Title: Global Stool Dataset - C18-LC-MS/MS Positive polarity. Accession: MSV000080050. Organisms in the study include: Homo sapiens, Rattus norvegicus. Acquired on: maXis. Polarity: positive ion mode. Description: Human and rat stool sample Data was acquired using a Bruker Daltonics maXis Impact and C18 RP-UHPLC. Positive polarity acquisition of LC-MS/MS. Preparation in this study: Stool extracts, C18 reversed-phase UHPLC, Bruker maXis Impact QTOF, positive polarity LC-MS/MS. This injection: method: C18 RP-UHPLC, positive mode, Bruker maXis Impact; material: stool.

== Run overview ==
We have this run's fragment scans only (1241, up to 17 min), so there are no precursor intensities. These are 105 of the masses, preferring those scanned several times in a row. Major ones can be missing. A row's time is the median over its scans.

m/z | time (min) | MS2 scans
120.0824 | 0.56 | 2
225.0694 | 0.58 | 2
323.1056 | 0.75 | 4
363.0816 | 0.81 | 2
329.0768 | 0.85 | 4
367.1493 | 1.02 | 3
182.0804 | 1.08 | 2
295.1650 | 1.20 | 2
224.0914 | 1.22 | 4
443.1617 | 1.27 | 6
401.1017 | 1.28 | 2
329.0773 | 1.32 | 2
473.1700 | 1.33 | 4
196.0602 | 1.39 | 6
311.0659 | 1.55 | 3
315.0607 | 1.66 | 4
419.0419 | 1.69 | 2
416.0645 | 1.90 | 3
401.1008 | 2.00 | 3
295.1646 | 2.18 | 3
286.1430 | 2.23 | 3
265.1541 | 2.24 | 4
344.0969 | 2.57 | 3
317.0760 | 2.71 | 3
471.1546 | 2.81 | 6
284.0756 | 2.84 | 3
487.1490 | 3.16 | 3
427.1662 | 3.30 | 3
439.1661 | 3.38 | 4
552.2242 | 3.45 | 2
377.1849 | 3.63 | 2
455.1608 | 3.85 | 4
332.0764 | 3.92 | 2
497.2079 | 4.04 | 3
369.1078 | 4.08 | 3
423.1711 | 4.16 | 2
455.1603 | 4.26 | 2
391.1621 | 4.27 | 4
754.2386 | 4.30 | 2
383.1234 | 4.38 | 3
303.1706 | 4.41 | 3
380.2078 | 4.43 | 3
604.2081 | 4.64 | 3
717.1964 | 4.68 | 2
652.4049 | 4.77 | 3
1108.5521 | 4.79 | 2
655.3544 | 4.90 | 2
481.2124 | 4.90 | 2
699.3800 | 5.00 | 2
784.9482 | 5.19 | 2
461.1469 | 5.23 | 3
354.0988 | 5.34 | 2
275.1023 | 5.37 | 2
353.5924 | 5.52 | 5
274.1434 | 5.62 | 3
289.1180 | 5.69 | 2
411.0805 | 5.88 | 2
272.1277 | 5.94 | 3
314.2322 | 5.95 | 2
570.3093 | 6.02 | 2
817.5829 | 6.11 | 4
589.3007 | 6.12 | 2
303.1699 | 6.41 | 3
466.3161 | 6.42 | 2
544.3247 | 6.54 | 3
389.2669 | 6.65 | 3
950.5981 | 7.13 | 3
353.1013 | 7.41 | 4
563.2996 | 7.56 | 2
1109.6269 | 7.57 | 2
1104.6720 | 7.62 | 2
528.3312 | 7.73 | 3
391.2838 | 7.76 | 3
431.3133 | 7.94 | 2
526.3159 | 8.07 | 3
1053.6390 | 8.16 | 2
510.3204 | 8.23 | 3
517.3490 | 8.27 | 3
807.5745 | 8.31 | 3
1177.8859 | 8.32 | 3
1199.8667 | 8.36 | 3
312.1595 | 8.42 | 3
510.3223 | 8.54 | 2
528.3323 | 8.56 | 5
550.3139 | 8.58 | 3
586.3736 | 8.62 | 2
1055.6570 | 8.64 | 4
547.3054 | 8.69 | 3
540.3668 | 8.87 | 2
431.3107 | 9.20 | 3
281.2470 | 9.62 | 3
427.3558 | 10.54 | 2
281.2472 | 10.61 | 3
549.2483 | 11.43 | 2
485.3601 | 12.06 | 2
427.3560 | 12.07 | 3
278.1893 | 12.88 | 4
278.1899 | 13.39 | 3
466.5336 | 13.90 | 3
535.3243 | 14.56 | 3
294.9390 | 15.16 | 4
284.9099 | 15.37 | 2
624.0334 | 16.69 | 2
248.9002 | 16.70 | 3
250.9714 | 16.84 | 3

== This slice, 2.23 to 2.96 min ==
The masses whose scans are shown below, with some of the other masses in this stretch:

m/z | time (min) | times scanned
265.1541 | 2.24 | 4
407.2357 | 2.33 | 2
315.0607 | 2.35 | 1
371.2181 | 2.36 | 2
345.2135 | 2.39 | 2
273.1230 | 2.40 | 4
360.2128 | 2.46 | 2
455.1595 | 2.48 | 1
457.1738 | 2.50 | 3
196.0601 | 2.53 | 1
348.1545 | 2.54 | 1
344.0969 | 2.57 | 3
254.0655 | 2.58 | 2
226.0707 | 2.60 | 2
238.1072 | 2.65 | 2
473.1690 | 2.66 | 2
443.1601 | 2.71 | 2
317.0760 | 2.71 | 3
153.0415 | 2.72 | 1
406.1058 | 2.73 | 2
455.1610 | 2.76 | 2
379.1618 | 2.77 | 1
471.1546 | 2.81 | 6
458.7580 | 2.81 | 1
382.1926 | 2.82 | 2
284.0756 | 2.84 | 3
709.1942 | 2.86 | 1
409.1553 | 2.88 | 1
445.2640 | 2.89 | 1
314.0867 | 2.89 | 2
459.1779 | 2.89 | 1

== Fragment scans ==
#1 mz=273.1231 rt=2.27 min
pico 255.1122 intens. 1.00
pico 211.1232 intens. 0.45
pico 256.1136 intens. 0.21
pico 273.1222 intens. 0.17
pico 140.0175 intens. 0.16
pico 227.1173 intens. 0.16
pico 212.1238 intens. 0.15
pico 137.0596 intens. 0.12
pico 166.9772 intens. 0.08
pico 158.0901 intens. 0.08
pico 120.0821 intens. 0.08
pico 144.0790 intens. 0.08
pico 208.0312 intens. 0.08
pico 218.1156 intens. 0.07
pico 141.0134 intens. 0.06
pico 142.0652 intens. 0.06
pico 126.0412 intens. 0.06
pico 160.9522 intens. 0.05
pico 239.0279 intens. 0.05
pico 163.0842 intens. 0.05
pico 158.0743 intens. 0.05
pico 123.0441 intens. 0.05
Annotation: C15H17N2O3+; most likely C15H16N2O3 as [M+H]+. No structure assigned. (p = 0.79).
Peak assignments: 123.0441: C7H7O2+; 137.0596: C8H9O2+; 142.0652: C10H8N+; 211.1232: C14H15N2+; 227.1173: C14H15N2O+; 255.1122: C15H15N2O2+; 273.1222: C15H17N2O3+ (precursor)

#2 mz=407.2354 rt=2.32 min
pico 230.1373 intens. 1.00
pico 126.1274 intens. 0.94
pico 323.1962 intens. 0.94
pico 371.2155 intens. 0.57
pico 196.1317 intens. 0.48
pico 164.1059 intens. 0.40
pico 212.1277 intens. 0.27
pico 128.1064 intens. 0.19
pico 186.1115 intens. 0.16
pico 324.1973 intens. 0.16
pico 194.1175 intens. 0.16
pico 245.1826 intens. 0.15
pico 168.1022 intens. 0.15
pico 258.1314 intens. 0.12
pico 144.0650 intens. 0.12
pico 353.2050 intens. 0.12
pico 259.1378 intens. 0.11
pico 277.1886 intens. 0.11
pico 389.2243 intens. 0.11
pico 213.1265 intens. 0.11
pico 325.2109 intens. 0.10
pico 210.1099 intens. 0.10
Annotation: Mass differences fit H2O to 389.2243, 2 H2O to 371.2155, 3 H2O to 353.2050, C6H10O5 to 245.1826. Low-mass fragments fit 168.1022 C9H14NO2+, 144.0650 C6H10NO3+, 126.1274 C8H16N+.

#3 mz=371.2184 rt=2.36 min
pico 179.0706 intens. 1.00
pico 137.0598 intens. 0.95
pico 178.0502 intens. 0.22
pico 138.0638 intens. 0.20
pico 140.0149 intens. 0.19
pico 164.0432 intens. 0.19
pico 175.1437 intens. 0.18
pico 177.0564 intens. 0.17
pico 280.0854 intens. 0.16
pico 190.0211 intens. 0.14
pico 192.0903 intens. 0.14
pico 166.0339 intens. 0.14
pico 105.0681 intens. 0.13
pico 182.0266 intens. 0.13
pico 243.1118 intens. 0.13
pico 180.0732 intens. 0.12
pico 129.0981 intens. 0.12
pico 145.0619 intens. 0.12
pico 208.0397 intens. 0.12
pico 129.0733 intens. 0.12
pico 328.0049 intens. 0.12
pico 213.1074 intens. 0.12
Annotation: Tentative composition C21H32NaO4+. Some main peaks are unassigned, so the spectrum may be mixed.

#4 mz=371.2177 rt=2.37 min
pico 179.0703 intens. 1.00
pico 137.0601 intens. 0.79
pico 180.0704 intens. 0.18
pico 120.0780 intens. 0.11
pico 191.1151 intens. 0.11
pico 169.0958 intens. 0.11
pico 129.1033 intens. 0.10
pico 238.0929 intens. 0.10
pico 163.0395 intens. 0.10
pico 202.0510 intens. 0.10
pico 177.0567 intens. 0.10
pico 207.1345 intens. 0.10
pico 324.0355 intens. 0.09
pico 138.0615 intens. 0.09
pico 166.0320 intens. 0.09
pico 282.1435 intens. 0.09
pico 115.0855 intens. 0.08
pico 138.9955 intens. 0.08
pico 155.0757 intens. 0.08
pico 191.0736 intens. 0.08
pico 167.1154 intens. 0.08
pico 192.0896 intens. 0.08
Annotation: Low-mass fragments fit 137.0601 C8H9O2+, 115.0855 C5H11N2O+.

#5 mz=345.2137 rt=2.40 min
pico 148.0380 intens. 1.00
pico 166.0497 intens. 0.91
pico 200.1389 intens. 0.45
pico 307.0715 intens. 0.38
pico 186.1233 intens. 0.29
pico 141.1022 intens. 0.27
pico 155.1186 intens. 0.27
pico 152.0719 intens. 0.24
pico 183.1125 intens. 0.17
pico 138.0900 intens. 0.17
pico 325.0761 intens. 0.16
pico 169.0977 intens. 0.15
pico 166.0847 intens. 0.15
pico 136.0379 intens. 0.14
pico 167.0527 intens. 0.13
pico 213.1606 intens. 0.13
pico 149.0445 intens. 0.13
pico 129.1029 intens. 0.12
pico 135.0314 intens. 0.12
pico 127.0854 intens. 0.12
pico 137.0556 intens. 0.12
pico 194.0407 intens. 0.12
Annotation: C15H29N4O5+; most likely C15H28N4O5 as [M+H]+. No structure assigned. A better scan would help confirm this. (p = 0.85).
Peak assignments: 127.0854: C6H11N2O+; 129.1029: C6H13N2O+; 135.0314: C7H5NO2+•; 136.0379: C5H4N4O+•; 137.0556: C3H9N2O4+; 141.1022: C7H13N2O+; 166.0497: C8H8NO3+; 166.0847: C7H10N4O+•; 169.0977: C8H13N2O2+; 183.1125: C9H15N2O2+; 186.1233: C8H16N3O2+; 200.1389: C9H18N3O2+
Chance of each structure for C15H28N4O5 [M+H]+: 15% Asn-Val-Leu, CC(C)CC(NC(=O)C(NC(=O)C(N)CC(N)=O)C(C)C)C(=O)O; 4% Asn-Val-Ile, CCC(C)C(NC(=O)C(NC(=O)C(N)CC(N)=O)C(C)C)C(=O)O; 81% not listed

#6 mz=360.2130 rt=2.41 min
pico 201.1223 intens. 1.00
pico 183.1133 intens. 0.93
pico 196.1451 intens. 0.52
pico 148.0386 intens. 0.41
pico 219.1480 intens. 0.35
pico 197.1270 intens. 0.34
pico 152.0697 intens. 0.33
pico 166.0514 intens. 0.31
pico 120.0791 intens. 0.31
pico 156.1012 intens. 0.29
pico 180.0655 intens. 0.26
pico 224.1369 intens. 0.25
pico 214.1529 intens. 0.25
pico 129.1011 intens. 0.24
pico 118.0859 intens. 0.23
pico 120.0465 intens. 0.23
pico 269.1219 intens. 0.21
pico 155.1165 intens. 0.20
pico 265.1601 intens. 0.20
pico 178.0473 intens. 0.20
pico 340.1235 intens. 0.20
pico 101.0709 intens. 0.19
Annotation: C16H30N3O6+; most likely C16H29N3O6 as [M+H]+. No structure assigned. A better scan would help confirm this. (p = 0.85).
Peak assignments: 101.0709: C4H9N2O+; 118.0859: C5H12NO2+; 129.1011: C6H13N2O+; 148.0386: C8H6NO2+; 152.0697: C8H10NO2+; 155.1165: C8H15N2O+; 156.1012: C8H14NO2+; 166.0514: C11H6N2+•; 180.0655: C9H10NO3+; 183.1133: C9H15N2O2+; 197.1270: C10H17N2O2+; 201.1223: C9H17N2O3+; 219.1480: C13H19N2O+

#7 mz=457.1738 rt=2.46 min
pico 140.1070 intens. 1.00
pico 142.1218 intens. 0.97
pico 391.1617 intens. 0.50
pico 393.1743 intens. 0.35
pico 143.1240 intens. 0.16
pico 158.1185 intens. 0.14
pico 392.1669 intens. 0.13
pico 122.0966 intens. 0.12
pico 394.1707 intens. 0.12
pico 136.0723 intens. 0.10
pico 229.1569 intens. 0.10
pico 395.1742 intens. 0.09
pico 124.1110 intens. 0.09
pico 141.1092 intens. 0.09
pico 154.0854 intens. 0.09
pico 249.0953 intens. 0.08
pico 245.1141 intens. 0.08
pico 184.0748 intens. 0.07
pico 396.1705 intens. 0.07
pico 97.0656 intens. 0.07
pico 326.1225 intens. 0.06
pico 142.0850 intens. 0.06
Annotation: Low-mass fragments fit 140.1070 C8H14NO+, 124.1110 C8H14N+, 122.0966 C8H12N+.

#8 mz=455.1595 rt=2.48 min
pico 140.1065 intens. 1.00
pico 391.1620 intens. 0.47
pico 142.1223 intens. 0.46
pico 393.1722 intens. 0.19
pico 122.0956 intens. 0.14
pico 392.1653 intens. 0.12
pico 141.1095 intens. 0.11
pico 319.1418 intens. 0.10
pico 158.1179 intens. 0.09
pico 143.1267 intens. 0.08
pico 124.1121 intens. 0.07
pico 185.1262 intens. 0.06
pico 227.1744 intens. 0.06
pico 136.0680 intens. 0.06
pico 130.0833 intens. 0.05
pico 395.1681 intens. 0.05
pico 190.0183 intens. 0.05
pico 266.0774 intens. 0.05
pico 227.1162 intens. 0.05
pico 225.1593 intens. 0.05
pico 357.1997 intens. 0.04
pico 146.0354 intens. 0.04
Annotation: Low-mass fragments fit 158.1179 C8H16NO2+, 124.1121 C8H14N+, 122.0956 C8H12N+.

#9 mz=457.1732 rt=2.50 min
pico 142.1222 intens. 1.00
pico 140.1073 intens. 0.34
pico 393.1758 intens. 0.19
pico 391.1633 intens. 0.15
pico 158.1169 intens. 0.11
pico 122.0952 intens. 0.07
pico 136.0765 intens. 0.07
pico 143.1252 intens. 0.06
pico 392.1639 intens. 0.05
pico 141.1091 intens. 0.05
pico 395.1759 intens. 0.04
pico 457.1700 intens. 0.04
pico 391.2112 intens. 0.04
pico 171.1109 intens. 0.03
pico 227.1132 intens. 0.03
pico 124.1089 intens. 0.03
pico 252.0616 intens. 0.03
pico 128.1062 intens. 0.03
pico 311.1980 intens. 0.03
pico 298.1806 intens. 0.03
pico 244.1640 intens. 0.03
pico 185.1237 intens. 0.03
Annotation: Low-mass fragments fit 140.1073 C8H14NO+, 122.0952 C8H12N+.

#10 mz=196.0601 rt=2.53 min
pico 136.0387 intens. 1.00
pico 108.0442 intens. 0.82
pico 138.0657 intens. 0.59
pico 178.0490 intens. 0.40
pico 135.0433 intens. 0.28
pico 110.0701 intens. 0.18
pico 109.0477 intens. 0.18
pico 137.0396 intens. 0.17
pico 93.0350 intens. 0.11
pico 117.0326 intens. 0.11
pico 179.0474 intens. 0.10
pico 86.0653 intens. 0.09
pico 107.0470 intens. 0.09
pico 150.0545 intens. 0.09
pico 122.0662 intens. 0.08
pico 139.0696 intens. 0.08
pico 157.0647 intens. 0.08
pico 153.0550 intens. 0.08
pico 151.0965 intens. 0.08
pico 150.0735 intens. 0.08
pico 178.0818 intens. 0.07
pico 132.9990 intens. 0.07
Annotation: C9H10NO4+; most likely C9H9NO4 as [M+H]+. No structure assigned. (p = 0.78).
Peak assignments: 108.0442: C6H6NO+; 117.0326: C8H5O+; 135.0433: C8H7O2+; 136.0387: C7H6NO2+; 150.0545: C8H8NO2+; 153.0550: C8H9O3+; 178.0490: C9H8NO3+
Chance of each structure for C9H9NO4 [M+H]+: 26% N-Acetyl Mesalazine, CC(=O)Nc1ccc(O)c(C(=O)O)c1; 4% 4-acetamidosalicylic acid, CC(=O)Nc1ccc(C(=O)O)c(O)c1; 70% not listed

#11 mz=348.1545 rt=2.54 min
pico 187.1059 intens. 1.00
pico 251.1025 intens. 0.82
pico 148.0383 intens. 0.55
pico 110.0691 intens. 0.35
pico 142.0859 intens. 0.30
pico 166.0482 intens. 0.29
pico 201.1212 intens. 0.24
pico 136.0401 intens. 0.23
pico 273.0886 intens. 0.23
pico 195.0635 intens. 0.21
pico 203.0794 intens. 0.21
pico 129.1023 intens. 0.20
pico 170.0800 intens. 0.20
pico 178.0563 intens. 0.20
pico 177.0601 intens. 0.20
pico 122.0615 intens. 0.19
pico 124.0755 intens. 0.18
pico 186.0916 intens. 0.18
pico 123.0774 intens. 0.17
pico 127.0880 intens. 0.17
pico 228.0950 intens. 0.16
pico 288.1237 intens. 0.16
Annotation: Low-mass fragments fit 129.1023 C6H13N2O+, 124.0755 C7H10NO+.

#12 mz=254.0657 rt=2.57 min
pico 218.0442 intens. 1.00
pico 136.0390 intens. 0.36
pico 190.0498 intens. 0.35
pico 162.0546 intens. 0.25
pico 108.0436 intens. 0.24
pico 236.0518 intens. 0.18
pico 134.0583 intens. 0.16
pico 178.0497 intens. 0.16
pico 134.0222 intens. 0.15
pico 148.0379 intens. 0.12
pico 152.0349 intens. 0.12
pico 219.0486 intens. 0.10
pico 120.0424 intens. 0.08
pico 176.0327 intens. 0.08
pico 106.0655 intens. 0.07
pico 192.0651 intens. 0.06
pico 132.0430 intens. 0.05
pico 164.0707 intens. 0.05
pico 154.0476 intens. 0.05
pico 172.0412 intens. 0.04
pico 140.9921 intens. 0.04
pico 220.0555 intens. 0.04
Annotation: Tentatively 5-(3-carboxypropanoylamino)-2-hydroxybenzoic acid, O=C(O)CCC(=O)Nc1ccc(O)c(C(=O)O)c1 (C11H11NO6, [M+H]+). (p = 0.65).
Peak assignments: 106.0655: C7H8N+; 108.0436: C6H6NO+; 136.0390: C7H6NO2+; 162.0546: C9H8NO2+; 164.0707: C9H10NO2+; 176.0327: C9H6NO3+; 178.0497: C9H8NO3+; 190.0498: C10H8NO3+; 192.0651: C10H10NO3+; 218.0442: C11H8NO4+
Chance of each structure for C11H11NO6 [M+H]+: 65% 5-(3-carboxypropanoylamino)-2-hydroxybenzoic acid, O=C(O)CCC(=O)Nc1ccc(O)c(C(=O)O)c1; 35% not listed

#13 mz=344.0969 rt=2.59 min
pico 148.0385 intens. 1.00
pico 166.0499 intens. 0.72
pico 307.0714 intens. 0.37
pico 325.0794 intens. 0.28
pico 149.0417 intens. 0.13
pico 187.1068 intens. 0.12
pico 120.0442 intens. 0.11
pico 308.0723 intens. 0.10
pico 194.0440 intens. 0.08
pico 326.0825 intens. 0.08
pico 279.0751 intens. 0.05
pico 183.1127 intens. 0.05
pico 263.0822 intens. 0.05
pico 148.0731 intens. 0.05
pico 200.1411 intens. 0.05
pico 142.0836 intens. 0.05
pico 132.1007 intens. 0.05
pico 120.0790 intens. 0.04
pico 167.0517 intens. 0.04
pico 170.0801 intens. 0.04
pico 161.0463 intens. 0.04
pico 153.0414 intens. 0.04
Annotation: C14H18NO9+; most likely C14H17NO9 as [M+H]+. No structure assigned. (p = 0.95).
Peak assignments: 120.0442: C7H6NO+; 132.1007: C6H14NO2+; 148.0385: C8H6NO2+; 166.0499: C8H8NO3+; 170.0801: C8H12NO3+; 194.0440: C9H8NO4+; 325.0794: C14H15NO8+•

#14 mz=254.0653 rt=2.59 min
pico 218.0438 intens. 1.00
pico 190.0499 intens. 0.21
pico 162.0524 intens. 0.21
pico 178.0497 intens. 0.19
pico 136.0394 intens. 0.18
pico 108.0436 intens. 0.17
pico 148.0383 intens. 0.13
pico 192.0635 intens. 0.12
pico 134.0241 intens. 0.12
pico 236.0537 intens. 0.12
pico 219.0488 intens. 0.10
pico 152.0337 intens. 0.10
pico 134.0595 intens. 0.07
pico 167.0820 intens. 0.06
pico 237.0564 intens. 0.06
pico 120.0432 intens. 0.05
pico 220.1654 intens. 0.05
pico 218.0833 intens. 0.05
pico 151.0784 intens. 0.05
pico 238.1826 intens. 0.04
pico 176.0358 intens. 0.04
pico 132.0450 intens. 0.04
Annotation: Tentatively 5-(3-carboxypropanoylamino)-2-hydroxybenzoic acid, O=C(O)CCC(=O)Nc1ccc(O)c(C(=O)O)c1 (C11H11NO6, [M+H]+). (p = 0.64).
Peak assignments: 108.0436: C6H6NO+; 120.0432: C7H6NO+; 132.0450: C8H6NO+; 134.0241: C7H4NO2+; 134.0595: C8H8NO+; 136.0394: C7H6NO2+; 148.0383: C8H6NO2+; 152.0337: C7H6NO3+; 178.0497: C9H8NO3+; 190.0499: C10H8NO3+; 218.0438: C11H8NO4+; 236.0537: C11H10NO5+
Chance of each structure for C11H11NO6 [M+H]+: 64% 5-(3-carboxypropanoylamino)-2-hydroxybenzoic acid, O=C(O)CCC(=O)Nc1ccc(O)c(C(=O)O)c1; 36% not listed

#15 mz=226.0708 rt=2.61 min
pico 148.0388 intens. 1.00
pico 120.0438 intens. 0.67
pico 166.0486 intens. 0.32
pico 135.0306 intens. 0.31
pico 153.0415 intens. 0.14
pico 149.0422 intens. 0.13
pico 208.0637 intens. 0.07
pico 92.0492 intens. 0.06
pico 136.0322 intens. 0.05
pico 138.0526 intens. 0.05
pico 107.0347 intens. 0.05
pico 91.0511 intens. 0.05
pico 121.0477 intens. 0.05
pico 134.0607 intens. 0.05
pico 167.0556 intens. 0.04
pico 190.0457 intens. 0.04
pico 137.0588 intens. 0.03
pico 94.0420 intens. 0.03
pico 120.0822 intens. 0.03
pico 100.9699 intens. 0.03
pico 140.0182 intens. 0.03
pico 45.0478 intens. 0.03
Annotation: C10H12NO5+; most likely C10H11NO5 as [M+H]+. No structure assigned. (p = 0.96).
Peak assignments: 92.0492: C6H6N+; 120.0438: C7H6NO+; 135.0306: C7H5NO2+•; 148.0388: C8H6NO2+; 153.0415: C7H7NO3+•; 166.0486: C8H8NO3+
Chance of each structure for C10H11NO5 [M+H]+: 17% O=C(O)CCNc1cc(C(=O)O)ccc1O (in silico); 83% not listed

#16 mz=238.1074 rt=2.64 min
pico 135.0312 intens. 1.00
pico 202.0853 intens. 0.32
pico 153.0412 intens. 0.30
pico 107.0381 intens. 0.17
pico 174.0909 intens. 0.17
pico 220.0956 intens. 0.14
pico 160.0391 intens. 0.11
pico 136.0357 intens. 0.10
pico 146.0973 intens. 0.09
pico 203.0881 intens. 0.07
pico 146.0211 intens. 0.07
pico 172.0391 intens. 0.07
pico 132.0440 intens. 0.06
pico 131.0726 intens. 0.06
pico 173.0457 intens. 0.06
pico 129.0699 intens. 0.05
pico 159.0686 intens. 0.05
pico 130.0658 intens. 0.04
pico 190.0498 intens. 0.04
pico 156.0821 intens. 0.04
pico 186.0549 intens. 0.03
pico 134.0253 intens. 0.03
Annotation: C12H16NO4+; most likely C12H15NO4 as [M+H]+. No structure assigned. (p = 0.96).
Peak assignments: 129.0699: C10H9+; 132.0440: C8H6NO+; 135.0312: C7H5NO2+•; 153.0412: C7H7NO3+•; 160.0391: C9H6NO2+; 172.0391: C10H6NO2+; 174.0909: C11H12NO+; 202.0853: C12H12NO2+; 220.0956: C12H14NO3+

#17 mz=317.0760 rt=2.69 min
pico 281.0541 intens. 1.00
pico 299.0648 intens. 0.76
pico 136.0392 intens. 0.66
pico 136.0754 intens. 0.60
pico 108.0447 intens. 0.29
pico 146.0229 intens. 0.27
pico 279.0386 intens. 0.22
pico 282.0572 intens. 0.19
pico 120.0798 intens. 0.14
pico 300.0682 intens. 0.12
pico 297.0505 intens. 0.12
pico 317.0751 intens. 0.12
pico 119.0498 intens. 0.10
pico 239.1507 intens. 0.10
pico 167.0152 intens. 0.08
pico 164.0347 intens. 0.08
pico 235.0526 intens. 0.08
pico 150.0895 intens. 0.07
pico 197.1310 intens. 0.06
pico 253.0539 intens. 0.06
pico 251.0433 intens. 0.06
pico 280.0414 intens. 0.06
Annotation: Formula candidates: C15H13N2O6+, score 0.88. The first would be C15H12N2O6 as [M+H]+. If C15H13N2O6+: assigned product ions: 299.0648 C15H11N2O5+, 281.0541 C15H9N2O4+, 164.0347 C8H6NO3+, 136.0392 C7H6NO2+, 119.0498 C8H7O+, 108.0447 C6H6NO+. Mass differences fit H2O to 299.0648, 2 H2O to 281.0541.

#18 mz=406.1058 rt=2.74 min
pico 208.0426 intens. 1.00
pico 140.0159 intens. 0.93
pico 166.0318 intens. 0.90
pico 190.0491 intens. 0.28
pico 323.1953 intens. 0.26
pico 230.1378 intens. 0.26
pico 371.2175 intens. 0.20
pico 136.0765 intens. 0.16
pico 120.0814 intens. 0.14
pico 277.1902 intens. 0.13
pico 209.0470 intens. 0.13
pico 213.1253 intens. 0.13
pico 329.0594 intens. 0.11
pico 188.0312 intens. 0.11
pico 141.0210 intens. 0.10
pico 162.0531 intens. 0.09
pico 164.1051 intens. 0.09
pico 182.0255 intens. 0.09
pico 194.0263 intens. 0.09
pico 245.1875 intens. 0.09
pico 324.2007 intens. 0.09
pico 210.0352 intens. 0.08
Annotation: Low-mass fragments fit 120.0814 C8H10N+.

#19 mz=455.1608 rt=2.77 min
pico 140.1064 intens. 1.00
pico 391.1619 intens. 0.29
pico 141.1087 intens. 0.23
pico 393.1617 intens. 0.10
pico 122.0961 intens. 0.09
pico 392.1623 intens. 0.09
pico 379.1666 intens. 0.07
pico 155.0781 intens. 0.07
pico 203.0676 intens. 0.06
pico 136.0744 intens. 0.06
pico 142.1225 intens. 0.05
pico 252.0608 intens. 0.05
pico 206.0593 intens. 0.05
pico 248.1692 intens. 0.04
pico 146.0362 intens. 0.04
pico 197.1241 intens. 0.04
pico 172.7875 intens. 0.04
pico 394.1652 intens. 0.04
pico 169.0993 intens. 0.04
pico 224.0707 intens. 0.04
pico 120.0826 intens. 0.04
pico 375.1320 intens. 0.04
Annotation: Low-mass fragments fit 142.1225 C8H16NO+, 122.0961 C8H12N+.

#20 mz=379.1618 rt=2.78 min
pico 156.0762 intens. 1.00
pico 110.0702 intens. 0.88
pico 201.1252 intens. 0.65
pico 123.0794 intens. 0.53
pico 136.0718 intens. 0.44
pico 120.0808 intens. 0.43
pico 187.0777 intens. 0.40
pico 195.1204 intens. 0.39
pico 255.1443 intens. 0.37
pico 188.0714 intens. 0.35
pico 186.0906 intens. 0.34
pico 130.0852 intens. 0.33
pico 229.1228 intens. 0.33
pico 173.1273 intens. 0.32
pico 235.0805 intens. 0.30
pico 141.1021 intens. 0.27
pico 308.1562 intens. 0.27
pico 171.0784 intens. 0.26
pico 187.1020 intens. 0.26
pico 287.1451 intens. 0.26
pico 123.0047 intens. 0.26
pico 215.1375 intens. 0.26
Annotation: Low-mass fragments fit 156.0762 C6H10N3O2+, 141.1021 C7H13N2O+, 120.0808 C8H10N+, 110.0702 C5H8N3+. Commonly read as 120.0808 (phenylalanine immonium), 110.0702 (histidine immonium), though other structures fit.

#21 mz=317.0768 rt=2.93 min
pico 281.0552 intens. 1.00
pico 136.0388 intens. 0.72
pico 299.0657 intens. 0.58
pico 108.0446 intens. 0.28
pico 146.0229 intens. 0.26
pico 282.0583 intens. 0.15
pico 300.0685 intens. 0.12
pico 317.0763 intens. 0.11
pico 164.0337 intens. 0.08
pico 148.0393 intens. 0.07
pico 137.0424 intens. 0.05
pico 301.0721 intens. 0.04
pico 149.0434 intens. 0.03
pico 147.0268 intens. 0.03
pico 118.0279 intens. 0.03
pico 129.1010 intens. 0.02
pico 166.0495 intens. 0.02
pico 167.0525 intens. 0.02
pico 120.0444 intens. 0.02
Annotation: C15H13N2O6+; most likely C15H12N2O6 as [M+H]+. No structure assigned. (p = 0.95). Likely class: Benzene and substituted derivatives.
Peak assignments: 108.0446: C6H6NO+; 136.0388: C7H6NO2+; 148.0393: C8H6NO2+; 164.0337: C8H6NO3+; 281.0552: C15H9N2O4+; 299.0657: C15H11N2O5+; 317.0763: C15H13N2O6+ (precursor)

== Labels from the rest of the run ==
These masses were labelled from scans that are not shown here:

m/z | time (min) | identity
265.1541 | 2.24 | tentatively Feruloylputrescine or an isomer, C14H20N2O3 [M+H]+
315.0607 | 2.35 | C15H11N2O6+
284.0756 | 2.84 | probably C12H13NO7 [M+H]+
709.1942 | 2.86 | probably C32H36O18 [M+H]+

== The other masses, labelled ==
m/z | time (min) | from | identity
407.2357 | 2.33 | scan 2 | not assigned
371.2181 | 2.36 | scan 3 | tentatively C21H32NaO4+ (the spectrum may be mixed)
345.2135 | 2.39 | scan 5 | probably C15H28N4O5 [M+H]+
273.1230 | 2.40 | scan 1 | probably C15H16N2O3 [M+H]+
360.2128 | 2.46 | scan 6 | probably C16H29N3O6 [M+H]+
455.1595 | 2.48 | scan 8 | not assigned
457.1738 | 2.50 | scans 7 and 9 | not assigned
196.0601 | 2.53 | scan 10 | probably C9H9NO4 [M+H]+
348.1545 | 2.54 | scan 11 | not assigned
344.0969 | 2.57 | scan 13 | probably C14H17NO9 [M+H]+
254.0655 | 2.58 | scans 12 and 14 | tentatively 5-(3-carboxypropanoylamino)-2-hydroxybenzoic acid, C11H11NO6 [M+H]+
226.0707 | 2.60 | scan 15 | probably C10H11NO5 [M+H]+
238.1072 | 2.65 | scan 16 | probably C12H15NO4 [M+H]+
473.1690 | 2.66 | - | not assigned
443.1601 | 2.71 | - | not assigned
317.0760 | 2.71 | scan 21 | probably C15H12N2O6 [M+H]+
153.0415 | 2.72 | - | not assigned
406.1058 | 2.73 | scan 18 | not assigned
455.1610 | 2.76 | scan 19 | not assigned
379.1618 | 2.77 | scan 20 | not assigned
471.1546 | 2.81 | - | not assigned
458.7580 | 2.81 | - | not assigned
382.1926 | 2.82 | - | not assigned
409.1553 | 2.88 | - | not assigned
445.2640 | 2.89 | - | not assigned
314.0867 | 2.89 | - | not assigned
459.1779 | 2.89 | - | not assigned